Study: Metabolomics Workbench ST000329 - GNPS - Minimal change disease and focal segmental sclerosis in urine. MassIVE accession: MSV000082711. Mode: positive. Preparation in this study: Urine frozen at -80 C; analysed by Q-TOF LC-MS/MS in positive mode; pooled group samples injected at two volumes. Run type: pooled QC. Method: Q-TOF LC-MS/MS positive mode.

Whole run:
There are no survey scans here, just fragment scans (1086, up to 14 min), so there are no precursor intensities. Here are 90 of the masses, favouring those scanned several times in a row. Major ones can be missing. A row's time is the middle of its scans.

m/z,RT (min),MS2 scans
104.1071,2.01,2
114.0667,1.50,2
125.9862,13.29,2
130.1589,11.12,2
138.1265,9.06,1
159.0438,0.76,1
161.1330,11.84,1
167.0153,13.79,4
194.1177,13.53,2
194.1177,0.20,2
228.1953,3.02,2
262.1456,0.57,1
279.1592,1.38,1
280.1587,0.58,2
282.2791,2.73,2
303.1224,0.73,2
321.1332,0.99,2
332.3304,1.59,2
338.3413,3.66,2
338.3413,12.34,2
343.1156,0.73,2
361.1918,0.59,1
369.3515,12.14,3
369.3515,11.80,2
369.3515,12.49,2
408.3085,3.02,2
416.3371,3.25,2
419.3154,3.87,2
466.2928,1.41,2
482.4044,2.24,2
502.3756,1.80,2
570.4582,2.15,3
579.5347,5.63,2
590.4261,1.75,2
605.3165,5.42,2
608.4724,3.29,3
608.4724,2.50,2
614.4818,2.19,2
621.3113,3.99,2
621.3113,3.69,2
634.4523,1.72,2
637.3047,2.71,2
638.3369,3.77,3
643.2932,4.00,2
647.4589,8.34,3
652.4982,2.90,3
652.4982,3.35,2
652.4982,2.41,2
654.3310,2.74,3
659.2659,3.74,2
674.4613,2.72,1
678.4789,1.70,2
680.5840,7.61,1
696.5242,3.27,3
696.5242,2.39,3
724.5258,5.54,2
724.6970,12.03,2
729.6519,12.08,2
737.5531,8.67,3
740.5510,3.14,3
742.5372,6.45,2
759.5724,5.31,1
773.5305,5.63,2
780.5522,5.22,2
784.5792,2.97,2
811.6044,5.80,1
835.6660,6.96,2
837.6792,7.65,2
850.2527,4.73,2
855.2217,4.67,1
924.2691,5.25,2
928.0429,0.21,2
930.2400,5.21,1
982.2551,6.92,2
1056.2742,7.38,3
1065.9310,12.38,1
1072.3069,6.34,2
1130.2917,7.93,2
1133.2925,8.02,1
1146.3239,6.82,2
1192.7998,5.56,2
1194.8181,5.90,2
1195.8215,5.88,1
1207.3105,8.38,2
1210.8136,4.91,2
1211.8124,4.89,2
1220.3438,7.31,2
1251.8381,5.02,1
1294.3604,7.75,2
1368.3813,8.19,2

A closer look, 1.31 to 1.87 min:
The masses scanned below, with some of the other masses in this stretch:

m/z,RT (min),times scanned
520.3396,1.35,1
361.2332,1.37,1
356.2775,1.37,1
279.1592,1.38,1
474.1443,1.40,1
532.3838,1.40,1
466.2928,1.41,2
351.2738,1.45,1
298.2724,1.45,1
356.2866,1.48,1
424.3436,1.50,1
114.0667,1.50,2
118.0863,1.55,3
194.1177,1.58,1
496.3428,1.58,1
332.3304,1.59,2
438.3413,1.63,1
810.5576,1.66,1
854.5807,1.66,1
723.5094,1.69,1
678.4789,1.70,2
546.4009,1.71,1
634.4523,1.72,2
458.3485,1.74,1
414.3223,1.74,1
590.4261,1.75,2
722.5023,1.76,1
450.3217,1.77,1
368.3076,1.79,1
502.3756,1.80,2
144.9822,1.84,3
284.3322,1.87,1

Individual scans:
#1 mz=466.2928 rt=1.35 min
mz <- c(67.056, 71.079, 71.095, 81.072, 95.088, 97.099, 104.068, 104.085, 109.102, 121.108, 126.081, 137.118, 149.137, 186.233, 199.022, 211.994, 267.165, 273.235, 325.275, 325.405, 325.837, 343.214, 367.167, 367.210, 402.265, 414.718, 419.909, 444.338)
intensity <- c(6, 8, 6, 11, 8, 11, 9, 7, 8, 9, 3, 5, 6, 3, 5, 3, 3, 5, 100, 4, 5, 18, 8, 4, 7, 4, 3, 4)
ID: Lipid: LPE 17:1 (C22H44NO7P, [M+H]+). Double-bond position and branching are not determined.

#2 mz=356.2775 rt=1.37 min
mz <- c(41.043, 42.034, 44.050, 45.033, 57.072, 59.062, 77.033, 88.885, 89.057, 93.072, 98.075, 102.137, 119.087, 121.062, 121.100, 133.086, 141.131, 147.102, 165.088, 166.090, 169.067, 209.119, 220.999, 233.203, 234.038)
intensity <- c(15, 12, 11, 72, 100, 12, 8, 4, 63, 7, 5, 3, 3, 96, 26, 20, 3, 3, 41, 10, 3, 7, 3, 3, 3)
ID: Ion formula probably C20H38NO4+. A better scan would help confirm this. Some main peaks are unassigned, so the spectrum may be mixed.

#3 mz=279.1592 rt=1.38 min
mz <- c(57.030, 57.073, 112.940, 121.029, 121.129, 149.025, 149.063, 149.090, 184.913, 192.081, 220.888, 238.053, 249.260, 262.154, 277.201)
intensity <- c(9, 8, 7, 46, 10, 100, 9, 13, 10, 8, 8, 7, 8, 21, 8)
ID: Likely formula C16H22O4 ([M+H]+, ion C16H23O4+).

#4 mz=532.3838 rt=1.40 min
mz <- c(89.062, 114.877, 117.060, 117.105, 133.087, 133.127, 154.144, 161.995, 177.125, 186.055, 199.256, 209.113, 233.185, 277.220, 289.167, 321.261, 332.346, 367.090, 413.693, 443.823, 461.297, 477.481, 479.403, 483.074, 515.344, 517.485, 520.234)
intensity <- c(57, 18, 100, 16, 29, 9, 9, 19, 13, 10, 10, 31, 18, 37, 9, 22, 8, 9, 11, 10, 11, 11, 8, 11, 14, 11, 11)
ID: Ion formula probably C28H54NO8+. Some main peaks are unassigned, so the spectrum may be mixed.

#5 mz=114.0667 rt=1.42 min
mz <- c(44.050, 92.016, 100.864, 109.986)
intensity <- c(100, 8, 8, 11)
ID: Composition C4H8N3O+; not identified further.
Peak assignments: 44.050 C2H6N+ (loss of C2H2N2O)
Structure candidates for C4H7N3O [M+H]+, most likely first: 0.15 Creatinine, CN1CC(=O)NC1=N | 0.85 none of these

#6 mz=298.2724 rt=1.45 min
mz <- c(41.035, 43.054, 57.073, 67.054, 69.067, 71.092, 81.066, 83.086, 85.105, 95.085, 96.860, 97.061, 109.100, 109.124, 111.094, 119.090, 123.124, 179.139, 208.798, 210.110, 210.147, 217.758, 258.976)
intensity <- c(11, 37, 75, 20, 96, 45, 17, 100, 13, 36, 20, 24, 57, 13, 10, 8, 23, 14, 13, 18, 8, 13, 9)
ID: Ion formula probably C18H36NO2+. A better scan would help confirm this. Some main peaks are unassigned, so the spectrum may be mixed.

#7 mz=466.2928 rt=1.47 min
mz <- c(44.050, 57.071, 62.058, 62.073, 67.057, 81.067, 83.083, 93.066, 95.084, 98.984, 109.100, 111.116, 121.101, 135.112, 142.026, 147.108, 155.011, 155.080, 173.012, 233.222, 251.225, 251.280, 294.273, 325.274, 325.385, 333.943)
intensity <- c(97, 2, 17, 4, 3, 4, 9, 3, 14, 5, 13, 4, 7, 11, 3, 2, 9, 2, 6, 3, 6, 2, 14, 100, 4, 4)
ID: lysophosphatidylethanolamine; LPE 17:1; C22H44NO7P; [M+H]+.
Peak assignments: 44.050 C2H6N+ | 95.084 C7H11+ | 98.984 H4O4P+ | 121.101 C9H13+ | 325.274 C20H37O3+

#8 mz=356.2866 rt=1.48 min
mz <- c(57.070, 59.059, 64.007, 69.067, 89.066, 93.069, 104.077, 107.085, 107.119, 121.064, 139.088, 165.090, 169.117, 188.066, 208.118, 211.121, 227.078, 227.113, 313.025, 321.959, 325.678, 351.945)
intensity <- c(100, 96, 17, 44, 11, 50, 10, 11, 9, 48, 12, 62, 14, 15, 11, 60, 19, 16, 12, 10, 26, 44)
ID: Unassigned.

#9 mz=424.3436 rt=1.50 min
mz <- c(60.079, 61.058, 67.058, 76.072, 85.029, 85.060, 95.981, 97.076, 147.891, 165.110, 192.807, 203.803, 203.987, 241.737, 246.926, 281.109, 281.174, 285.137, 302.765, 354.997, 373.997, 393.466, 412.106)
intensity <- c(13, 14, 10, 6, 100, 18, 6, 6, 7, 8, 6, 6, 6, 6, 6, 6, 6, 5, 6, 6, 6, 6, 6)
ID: Ion formula probably C25H46NO4+. Likely class: Fatty Acyls.
Peak assignments: 85.029 C4H5O2+ | 281.174 C16H25O4+

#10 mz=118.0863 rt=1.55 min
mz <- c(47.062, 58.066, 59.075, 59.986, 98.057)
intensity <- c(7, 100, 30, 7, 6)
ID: Composition C5H12NO2+; not identified further.
Peak assignments: 58.066 C3H8N+ (loss of C2H4O2)

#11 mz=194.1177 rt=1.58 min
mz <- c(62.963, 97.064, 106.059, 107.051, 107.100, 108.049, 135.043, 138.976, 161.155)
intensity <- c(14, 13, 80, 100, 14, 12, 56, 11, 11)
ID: Ion formula probably C11H16NO2+.

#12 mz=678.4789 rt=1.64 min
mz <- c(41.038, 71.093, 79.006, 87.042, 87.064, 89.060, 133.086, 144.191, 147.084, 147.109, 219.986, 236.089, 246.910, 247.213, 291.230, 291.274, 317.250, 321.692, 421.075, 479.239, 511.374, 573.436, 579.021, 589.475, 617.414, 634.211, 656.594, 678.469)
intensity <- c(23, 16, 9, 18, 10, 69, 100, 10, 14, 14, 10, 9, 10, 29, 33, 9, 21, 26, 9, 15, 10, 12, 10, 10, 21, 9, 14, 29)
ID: Ion formula probably C35H68NO11+. Likely class: Phenol ethers.
Peak assignments: 41.038 C3H5+ | 89.060 C4H9O2+ | 133.086 C6H13O3+ | 291.230 C19H31O2+ | 573.436 C32H61O8+ | 617.414 C32H59NO10+• | 678.469 C35H68NO11+ (precursor)

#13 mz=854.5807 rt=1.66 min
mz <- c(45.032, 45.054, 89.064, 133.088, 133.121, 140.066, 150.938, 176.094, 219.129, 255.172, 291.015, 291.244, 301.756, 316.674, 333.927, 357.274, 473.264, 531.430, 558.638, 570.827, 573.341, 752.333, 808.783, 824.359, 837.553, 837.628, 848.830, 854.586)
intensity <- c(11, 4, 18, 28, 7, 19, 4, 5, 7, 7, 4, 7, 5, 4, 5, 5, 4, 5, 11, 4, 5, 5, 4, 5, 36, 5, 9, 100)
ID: Mass differences fit NH3 to 837.553.

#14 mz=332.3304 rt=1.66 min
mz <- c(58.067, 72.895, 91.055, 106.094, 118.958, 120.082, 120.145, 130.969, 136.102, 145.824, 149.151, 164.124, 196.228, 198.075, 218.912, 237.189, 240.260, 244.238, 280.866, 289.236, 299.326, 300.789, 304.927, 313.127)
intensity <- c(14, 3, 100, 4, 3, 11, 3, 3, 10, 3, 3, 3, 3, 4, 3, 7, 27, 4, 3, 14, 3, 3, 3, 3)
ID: Ion formula probably C23H42N+. Likely class: Benzene and substituted derivatives.
Peak assignments: 91.055 C7H7+
Structure candidates, most likely first: 0.22 Benzyl-dimethyl-tetradecylammonium, CCCCCCCCCCCCCC[N+](C)(C)Cc1ccccc1 as [M]+ | 0.05 N-benzylhexadecan-1-amine, CCCCCCCCCCCCCCCCNCc1ccccc1 as [M+H]+ | 0.73 none of these

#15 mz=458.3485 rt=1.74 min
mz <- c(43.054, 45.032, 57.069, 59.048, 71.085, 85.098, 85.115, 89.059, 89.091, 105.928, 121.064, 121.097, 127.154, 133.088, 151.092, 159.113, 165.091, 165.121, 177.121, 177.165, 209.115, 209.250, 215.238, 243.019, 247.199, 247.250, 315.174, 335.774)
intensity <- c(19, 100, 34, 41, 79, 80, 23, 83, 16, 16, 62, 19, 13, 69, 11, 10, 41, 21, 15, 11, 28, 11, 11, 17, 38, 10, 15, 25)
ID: Ion formula probably C25H48NO6+.

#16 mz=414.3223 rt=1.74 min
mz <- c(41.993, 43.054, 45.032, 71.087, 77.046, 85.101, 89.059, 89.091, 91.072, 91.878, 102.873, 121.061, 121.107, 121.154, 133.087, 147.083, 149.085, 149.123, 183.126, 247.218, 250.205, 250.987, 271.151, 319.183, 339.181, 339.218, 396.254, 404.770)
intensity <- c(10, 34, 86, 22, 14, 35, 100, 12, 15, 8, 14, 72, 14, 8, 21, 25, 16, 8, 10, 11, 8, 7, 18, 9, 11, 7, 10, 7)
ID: Ion formula probably C23H44NO5+. A better scan would help confirm this.

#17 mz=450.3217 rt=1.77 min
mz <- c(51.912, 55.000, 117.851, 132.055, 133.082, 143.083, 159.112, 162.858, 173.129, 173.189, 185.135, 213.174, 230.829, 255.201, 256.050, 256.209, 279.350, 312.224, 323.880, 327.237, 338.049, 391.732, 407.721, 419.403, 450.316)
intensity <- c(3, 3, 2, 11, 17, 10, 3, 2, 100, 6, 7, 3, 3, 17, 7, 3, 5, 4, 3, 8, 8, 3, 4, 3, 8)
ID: Composition C26H44NO5+; not identified further. A better scan would help confirm this. Some main peaks are unassigned, so the spectrum may be mixed.

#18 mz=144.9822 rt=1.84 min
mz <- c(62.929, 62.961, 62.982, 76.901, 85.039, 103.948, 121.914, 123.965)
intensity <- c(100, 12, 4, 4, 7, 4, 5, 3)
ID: Likely inorganic or metal-containing ion. A better scan would help confirm this.

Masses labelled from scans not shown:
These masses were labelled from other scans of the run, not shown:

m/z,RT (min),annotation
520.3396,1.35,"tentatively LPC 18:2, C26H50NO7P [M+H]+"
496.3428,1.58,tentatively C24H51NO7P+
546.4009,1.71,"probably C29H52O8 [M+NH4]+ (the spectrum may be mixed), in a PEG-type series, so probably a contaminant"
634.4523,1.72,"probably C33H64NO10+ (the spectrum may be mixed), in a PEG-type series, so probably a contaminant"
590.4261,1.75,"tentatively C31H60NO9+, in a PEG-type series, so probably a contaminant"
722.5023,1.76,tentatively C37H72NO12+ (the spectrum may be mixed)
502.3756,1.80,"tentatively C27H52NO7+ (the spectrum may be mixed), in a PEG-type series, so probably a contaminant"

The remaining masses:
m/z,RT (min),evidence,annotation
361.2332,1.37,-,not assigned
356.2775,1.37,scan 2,tentatively C20H38NO4+ (the spectrum may be mixed)
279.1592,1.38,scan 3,probably C16H22O4 [M+H]+
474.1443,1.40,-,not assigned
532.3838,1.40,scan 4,tentatively C28H54NO8+ (the spectrum may be mixed)
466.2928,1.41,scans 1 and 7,"LPE 17:1, C22H44NO7P [M+H]+"
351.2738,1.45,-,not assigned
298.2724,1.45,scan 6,tentatively C18H36NO2+ (the spectrum may be mixed)
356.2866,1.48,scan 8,not assigned
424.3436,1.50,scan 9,tentatively C25H46NO4+
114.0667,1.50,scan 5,C4H8N3O+
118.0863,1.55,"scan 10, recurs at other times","C5H12NO2+ (perhaps background, or a peak's tail)"
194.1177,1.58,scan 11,tentatively C11H16NO2+
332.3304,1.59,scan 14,tentatively C23H42N+
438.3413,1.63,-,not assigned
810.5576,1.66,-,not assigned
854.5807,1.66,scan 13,not assigned
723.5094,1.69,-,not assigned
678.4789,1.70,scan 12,"tentatively C35H68NO11+, in a PEG-type series, so probably a contaminant"
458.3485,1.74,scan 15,"tentatively C25H48NO6+, in a PEG-type series, so probably a contaminant"
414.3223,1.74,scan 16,"tentatively C23H44NO5+, in a PEG-type series, so probably a contaminant"
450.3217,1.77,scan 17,probably C26H44NO5+ (the spectrum may be mixed)
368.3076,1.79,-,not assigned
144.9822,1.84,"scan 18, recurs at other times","probably an inorganic or metal-containing ion (perhaps background, or a peak's tail)"
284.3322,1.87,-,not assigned